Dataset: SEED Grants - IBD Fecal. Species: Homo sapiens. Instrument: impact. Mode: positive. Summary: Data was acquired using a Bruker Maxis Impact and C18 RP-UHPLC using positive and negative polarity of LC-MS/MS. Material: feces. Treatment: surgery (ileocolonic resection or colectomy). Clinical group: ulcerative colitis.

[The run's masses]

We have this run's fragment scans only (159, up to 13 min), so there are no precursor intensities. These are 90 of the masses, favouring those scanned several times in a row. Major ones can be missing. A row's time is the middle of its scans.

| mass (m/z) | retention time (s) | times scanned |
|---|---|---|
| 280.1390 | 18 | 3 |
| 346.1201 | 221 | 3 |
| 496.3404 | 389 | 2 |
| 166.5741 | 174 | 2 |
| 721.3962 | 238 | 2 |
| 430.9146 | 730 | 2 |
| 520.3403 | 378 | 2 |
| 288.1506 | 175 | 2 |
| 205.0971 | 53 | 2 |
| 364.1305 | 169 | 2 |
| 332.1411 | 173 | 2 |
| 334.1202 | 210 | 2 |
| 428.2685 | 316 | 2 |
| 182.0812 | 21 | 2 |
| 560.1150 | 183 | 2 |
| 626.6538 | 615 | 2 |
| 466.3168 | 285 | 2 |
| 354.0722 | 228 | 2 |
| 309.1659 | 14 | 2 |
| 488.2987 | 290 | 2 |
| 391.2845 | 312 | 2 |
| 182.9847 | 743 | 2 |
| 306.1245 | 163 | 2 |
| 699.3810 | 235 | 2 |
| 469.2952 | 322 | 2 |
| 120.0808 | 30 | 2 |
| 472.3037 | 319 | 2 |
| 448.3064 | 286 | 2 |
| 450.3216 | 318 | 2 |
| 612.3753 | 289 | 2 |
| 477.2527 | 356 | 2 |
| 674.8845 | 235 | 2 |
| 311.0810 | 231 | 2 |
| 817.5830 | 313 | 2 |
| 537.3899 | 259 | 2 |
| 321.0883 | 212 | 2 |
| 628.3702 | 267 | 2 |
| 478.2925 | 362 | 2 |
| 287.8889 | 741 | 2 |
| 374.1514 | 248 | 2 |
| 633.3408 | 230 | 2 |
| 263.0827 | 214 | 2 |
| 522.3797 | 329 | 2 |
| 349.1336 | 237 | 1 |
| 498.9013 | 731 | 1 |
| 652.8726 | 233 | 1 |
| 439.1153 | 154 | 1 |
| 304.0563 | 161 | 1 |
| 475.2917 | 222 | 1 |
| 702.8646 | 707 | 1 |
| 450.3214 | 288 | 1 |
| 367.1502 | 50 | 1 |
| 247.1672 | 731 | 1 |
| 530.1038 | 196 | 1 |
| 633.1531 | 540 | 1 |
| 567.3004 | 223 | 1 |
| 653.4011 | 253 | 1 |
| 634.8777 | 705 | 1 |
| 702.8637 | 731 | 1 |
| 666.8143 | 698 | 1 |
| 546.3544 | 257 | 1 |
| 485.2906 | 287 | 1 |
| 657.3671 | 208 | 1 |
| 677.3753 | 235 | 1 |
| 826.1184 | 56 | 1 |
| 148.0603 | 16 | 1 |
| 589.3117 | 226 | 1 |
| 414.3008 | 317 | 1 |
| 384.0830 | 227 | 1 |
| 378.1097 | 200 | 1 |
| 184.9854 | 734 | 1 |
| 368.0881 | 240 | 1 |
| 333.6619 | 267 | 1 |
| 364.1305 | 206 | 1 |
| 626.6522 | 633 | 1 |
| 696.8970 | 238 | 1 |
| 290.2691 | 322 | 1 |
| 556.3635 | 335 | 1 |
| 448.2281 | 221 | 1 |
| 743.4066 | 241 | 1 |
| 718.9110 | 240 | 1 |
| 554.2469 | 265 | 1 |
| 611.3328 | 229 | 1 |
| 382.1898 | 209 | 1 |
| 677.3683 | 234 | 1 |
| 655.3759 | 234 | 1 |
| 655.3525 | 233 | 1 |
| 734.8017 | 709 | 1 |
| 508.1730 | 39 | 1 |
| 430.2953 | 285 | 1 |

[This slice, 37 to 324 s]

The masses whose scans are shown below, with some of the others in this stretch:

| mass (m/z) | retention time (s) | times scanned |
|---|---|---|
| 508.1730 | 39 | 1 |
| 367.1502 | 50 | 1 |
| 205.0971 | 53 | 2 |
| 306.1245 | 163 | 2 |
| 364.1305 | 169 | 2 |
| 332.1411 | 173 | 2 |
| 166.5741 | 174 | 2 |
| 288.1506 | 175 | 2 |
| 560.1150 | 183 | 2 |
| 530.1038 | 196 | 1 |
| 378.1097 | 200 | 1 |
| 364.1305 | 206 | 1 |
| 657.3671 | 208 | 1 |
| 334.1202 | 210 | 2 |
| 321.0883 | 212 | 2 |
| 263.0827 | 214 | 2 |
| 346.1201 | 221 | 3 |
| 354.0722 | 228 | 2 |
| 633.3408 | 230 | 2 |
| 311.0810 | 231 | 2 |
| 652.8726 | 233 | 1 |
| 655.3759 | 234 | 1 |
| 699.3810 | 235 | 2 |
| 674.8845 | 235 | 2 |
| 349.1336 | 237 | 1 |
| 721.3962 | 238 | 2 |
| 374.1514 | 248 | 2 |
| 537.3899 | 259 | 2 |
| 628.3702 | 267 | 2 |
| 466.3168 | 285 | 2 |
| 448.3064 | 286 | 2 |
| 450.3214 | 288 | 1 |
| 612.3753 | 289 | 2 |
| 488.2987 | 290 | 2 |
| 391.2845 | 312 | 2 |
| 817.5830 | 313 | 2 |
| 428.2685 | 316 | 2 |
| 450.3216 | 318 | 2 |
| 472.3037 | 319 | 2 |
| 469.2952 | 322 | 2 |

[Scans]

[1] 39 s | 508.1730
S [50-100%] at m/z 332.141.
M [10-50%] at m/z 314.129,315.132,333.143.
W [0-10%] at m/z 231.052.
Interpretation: Candidate ion formulas, none certain: C24H31NO9P+ 0.15. Losses from the precursor: C6H8O6 to 332.141.

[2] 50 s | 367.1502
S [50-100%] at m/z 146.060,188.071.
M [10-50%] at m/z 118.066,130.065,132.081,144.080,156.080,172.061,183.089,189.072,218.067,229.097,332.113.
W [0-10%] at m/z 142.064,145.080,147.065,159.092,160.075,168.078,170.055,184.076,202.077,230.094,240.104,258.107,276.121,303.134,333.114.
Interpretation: Likely 1-beta-D-Glucopyranosyl-L-tryptophan, NC(Cc1cn(C2OC(CO)C(O)C(O)C2O)c2ccccc12)C(=O)O (C17H22N2O7, [M+H]+).
Fragment ions: 118.066 C8H8N+ | 130.065 C9H8N+ indolylmethyl (quinolinium) | 132.081 C9H10N+ | 142.064 C10H8N+ | 144.080 C10H10N+ | 146.060 C9H8NO+ | 156.080 C11H10N+ | 159.092 C10H11N2+ tryptophan immonium | 160.075 C10H10NO+ | 172.061 C7H10NO4+ (C10H13NO3 lost) | 183.089 C9H13NO3+• | 184.076 C12H10NO+ (C5H13NO6 lost) | 188.071 C11H10NO2+ (C6H13NO5 lost) | 218.067 C8H12NO6+ (C9H11NO lost) | 229.097 C13H13N2O2+ (C4H10O5 lost) | 303.134 C16H19N2O4+ (CH2O2 + H2O lost) | 332.113 C17H18NO6+ (H2O + NH3 lost)
Chance of each structure for C17H22N2O7 [M+H]+: 1-beta-D-Glucopyranosyl-L-tryptophan, NC(Cc1cn(C2OC(CO)C(O)C(O)C2O)c2ccccc12)C(=O)O (71%) | Tryptophan 2-C-mannoside, NC(Cc1c(C2OC(CO)C(O)C(O)C2O)[nH]c2ccccc12)C(=O)O (9%) | something else (20%)

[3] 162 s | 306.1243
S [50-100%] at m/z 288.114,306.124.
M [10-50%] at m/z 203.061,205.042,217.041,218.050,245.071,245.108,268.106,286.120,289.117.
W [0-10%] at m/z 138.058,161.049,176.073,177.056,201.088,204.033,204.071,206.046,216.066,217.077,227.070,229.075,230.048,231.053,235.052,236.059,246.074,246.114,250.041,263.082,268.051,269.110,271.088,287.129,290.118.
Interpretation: Likely NCCNc1cc2c(cc1F)c(=O)c(C(=O)O)cn2C1CC1 (C15H16FN3O3, [M+H]+). Class: Quinolines and derivatives.
Fragment ions: 203.061 C11H8FN2O+ (C4H9NO2 lost) | 217.041 C11H6FN2O2+ (C4H11NO lost) | 227.070 C14H11O3+ (CH6FN3 lost) | 245.071 C13H10FN2O2+ (C2H7NO lost) | 245.108 C14H14FN2O+ (CH3NO2 lost) | 263.082 C13H12FN2O3+ (C2H5N lost) | 288.114 C15H15FN3O2+ (H2O lost) | 306.124 C15H17FN3O3+ (precursor)
Chance of each structure for C15H16FN3O3 [M+H]+: NCCNc1cc2c(cc1F)c(=O)c(C(=O)O)cn2C1CC1 (73%) | something else (27%)

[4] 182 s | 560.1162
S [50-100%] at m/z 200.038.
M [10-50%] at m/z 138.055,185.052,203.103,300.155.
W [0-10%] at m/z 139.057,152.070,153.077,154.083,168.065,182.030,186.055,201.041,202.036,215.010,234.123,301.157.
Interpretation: Tentative composition C22H24F2N3O10S+.
Fragment ions: 138.055 C7H8NO2+ | 185.052 C8H7F2N2O+ | 203.103 C8H15N2O4+ | 234.123 C12H16N3O2+

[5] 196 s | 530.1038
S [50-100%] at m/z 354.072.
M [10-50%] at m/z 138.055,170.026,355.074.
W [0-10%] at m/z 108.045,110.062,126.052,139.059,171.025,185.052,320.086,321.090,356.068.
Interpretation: Losses from the precursor: C6H8O6 to 354.072. By mass alone: 138.055 C7H8NO2+, 108.045 C6H6NO+.

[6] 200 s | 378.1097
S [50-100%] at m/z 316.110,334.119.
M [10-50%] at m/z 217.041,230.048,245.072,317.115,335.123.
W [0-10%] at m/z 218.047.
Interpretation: Ion C17H17FN3O6+, likely [M+H]+ of C17H16FN3O6; structure open. A better scan would help confirm this.
Fragment ions: 217.041 C11H6FN2O2+ (C6H11NO4 lost) | 245.072 C13H10FN2O2+ (C4H7NO4 lost) | 316.110 C16H15FN3O3+ (CH2O3 lost) | 334.119 C16H17FN3O4+ (CO2 lost)

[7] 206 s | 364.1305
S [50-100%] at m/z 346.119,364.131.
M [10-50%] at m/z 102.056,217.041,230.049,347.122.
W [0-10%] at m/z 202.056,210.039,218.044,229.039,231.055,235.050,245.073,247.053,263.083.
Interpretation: Tentative composition C17H19FN3O5+.
Fragment ions: 217.041 C11H6FN2O2+ (C6H13NO3 lost) | 230.049 C12H7FN2O2+• | 245.073 C13H10FN2O2+ (C4H9NO3 lost) | 346.119 C17H17FN3O4+ (H2O lost) | 364.131 C17H19FN3O5+ (precursor)

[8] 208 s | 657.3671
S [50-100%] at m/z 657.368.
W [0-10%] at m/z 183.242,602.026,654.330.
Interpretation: The ion is C28H58NaO15+. This ion alone may not settle the call.

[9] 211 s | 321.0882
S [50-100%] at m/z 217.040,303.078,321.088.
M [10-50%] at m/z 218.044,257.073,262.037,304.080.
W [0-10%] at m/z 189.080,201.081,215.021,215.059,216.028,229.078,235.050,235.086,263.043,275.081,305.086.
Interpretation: Likely metal adduct ion.

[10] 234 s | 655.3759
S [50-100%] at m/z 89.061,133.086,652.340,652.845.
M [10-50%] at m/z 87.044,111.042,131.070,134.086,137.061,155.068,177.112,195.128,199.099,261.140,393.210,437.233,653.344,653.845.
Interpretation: By mass alone: 133.086 C6H13O3+, 131.070 C6H11O3+, 87.044 C4H7O2+.

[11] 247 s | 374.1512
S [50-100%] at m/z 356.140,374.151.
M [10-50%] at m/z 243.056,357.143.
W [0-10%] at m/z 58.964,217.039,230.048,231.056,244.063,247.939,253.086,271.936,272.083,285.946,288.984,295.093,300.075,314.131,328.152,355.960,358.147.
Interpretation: Ion C19H21FN3O4+, likely [M+H]+ of C19H20FN3O4; structure open. Class: Quinolines and derivatives.
Fragment ions: 231.056 C12H8FN2O2+ (C7H13NO2 lost) | 243.056 C13H8FN2O2+ (C6H13NO2 lost) | 272.083 C14H11FN3O2+ (C5H10O2 lost) | 356.140 C19H19FN3O3+ (H2O lost) | 374.151 C19H21FN3O4+ (precursor)
Chance of each structure for C19H20FN3O4 [M+H]+: N-acetylciprofloxacin, CC(=O)N1CCN(c2cc3c(cc2F)c(=O)c(C(=O)O)cn3C2CC2)CC1 (25%) | something else (75%)

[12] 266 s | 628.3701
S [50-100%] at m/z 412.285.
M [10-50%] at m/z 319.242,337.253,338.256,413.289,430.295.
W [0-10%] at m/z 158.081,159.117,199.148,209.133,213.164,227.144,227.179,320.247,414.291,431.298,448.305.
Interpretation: Ion C32H54NO11+, likely [M+H]+ of C32H53NO11; structure open.

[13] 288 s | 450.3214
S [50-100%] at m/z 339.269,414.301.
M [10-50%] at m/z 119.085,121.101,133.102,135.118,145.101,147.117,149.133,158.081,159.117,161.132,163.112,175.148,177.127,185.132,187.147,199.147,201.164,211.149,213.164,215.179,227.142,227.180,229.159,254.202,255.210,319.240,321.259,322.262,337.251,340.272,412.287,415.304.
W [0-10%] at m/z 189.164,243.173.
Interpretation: Likely Glycoursodeoxycholic acid, CC(CCC(=O)NCC(=O)O)C1CCC2C3C(O)CC4CC(O)CCC4(C)C3CCC12C (C26H43NO5, [M+H]+). Class: Steroids and steroid derivatives.
Fragment ions: 119.085 C9H11+ | 121.101 C9H13+ | 133.102 C10H13+ | 145.101 C11H13+ | 147.117 C11H15+ | 149.133 C11H17+ | 158.081 C7H12NO3+ | 159.117 C12H15+ | 161.132 C12H17+ | 163.112 C11H15O+ | 175.148 C13H19+ | 177.127 C12H17O+ | 185.132 C14H17+ | 187.147 C14H19+ | 189.164 C14H21+ | 199.147 C15H19+ | 201.164 C15H21+ | 213.164 C16H21+ | 215.179 C16H23+ | 227.142 C16H19O+ | 227.180 C17H23+ | 229.159 C16H21O+ | 254.202 C19H26+• | 255.210 C19H27+ (C7H17NO5 lost) | 321.259 C24H33+ | 337.251 C24H33O+ | 339.269 C24H35O+ | 414.301 C26H40NO3+ (2 H2O lost)
Chance of each structure for C26H43NO5 [M+H]+: Glycoursodeoxycholic acid, CC(CCC(=O)NCC(=O)O)C1CCC2C3C(O)CC4CC(O)CCC4(C)C3CCC12C (82%) | glycodeoxycholic acid, CC(CCC(=O)NCC(=O)O)C1CCC2C3CCC4CC(O)CCC4(C)C3CC(O)C12C (3%) | something else (15%)

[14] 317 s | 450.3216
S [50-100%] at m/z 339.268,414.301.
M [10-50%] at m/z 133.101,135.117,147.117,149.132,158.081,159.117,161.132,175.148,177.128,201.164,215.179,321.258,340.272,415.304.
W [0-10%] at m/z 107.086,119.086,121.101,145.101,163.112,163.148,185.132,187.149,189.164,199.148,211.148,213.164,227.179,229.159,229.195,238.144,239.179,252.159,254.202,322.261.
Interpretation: Likely Glycoursodeoxycholic acid, CC(CCC(=O)NCC(=O)O)C1CCC2C3C(O)CC4CC(O)CCC4(C)C3CCC12C (C26H43NO5, [M+H]+). Class: Steroids and steroid derivatives.
Fragment ions: 107.086 C8H11+ | 119.086 C9H11+ | 121.101 C9H13+ | 133.101 C10H13+ | 135.117 C10H15+ | 145.101 C11H13+ | 147.117 C11H15+ | 149.132 C11H17+ | 158.081 C7H12NO3+ | 159.117 C12H15+ | 161.132 C12H17+ | 163.112 C11H15O+ | 163.148 C12H19+ | 175.148 C13H19+ | 177.128 C12H17O+ | 185.132 C14H17+ | 187.149 C14H19+ | 189.164 C14H21+ | 199.148 C15H19+ | 201.164 C15H21+ | 211.148 C16H19+ | 213.164 C16H21+ | 215.179 C16H23+ | 227.179 C17H23+ | 229.159 C16H21O+ | 229.195 C17H25+ | 238.144 C13H20NO3+ | 239.179 C18H23+ | 252.159 C14H22NO3+ (C12H22O2 lost) | 321.258 C24H33+ | 339.268 C24H35O+ | 414.301 C26H40NO3+ (2 H2O lost)
Chance of each structure for C26H43NO5 [M+H]+: Glycoursodeoxycholic acid, CC(CCC(=O)NCC(=O)O)C1CCC2C3C(O)CC4CC(O)CCC4(C)C3CCC12C (84%) | glycodeoxycholic acid, CC(CCC(=O)NCC(=O)O)C1CCC2C3CCC4CC(O)CCC4(C)C3CC(O)C12C (3%) | something else (13%)

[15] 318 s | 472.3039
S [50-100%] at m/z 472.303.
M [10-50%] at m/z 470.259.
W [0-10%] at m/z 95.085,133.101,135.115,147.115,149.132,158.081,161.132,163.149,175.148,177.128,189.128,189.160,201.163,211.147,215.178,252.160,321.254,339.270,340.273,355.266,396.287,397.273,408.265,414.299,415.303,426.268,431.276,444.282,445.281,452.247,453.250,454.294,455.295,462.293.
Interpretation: Appears at about the same time as scan 14, and the two masses fit one molecule, C26H43NO5, as [M+H]+ there and [M+Na]+ here. That would make the ion C26H43NNaO5+.
Fragment ions: 95.085 C7H11+ | 133.101 C10H13+ | 149.132 C11H17+ | 158.081 C7H12NO3+ | 161.132 C12H17+ | 175.148 C13H19+ | 177.128 C12H17O+ | 189.128 C13H17O+ | 201.163 C15H21+ | 211.147 C16H19+ | 215.178 C16H23+ | 340.273 C22H37NaO+• | 396.287 C24H39NNaO2+ (C2H4O3 lost) | 397.273 C26H37O3+ | 431.276 C24H40NaO5+ (C2H3N lost) | 454.294 C26H41NNaO4+ (H2O lost) | 472.303 C26H43NNaO5+ (precursor)

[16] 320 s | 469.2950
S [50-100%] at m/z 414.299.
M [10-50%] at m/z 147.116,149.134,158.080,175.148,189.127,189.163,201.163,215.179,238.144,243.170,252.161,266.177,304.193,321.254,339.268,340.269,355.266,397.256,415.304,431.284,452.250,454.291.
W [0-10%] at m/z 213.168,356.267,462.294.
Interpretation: Tentative composition C29H41O5+. Some main peaks are unassigned, so the spectrum may be mixed.

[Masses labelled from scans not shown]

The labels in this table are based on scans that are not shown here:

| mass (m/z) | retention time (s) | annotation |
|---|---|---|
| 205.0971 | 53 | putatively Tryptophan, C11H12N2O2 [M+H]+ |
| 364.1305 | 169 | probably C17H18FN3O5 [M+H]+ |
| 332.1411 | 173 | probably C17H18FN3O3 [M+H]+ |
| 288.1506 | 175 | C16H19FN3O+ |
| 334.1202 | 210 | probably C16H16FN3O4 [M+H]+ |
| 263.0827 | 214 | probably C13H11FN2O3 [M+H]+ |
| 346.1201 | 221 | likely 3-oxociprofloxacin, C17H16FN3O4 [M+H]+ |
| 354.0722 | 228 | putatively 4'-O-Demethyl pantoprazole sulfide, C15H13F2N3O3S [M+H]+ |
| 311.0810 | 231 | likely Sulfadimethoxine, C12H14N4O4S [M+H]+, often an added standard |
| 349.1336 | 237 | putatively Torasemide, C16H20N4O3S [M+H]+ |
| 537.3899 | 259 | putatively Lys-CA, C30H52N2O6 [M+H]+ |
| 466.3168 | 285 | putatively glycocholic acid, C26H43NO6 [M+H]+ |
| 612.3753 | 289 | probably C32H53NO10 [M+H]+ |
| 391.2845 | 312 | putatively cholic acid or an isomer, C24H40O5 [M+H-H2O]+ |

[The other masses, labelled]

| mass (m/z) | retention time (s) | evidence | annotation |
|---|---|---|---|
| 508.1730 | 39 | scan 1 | unknown |
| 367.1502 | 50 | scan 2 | likely 1-beta-D-Glucopyranosyl-L-tryptophan, C17H22N2O7 [M+H]+ |
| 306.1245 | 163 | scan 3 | likely NCCNc1cc2c(cc1F)c(=O)c(C(=O)O)cn2C1CC1, C15H16FN3O3 [M+H]+ |
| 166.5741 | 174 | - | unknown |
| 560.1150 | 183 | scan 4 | tentatively C22H24F2N3O10S+ |
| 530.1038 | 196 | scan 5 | unknown |
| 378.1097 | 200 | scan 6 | probably C17H16FN3O6 [M+H]+ |
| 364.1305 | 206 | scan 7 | tentatively C17H19FN3O5+ |
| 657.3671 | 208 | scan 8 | probably C28H58NaO15+ |
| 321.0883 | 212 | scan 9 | probably a metal adduct ion |
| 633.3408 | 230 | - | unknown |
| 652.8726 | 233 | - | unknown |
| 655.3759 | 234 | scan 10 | unknown |
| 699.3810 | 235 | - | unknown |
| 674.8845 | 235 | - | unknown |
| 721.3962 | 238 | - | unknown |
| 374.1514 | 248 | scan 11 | probably C19H20FN3O4 [M+H]+ |
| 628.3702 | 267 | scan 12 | probably C32H53NO11 [M+H]+ |
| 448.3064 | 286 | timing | probably [M+H-H2O]+ of the molecule that gives 466.3168 (putatively glycocholic acid) |
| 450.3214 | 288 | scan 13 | likely Glycoursodeoxycholic acid, C26H43NO5 [M+H]+ |
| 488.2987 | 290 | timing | probably [M+Na]+ of the molecule that gives 466.3168 (putatively glycocholic acid) |
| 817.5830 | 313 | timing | probably [2M+H]+ of the molecule that gives 391.2845 (putatively cholic acid or an isomer) |
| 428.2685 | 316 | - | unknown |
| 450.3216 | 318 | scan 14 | likely Glycoursodeoxycholic acid, C26H43NO5 [M+H]+ |
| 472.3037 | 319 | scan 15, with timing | probably [M+Na]+ of the molecule that gives 450.3216 (likely Glycoursodeoxycholic acid) |
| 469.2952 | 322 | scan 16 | tentatively C29H41O5+ (the spectrum may be mixed) |

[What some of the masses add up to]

- At 285 s, 3 masses probably come from one molecule, putatively glycocholic acid (C26H43NO6): 466.3168 [M+H]+, 488.2987 [M+Na]+ and 448.3064 [M+H-H2O]+.
- At 312 s, 2 masses probably come from one molecule, putatively cholic acid or an isomer (C24H40O5): 391.2845 [M+H-H2O]+ and 817.5830 [2M+H]+.
- At 318 s, 2 masses probably come from one molecule, likely Glycoursodeoxycholic acid (C26H43NO5): 450.3216 [M+H]+ and 472.3037 [M+Na]+.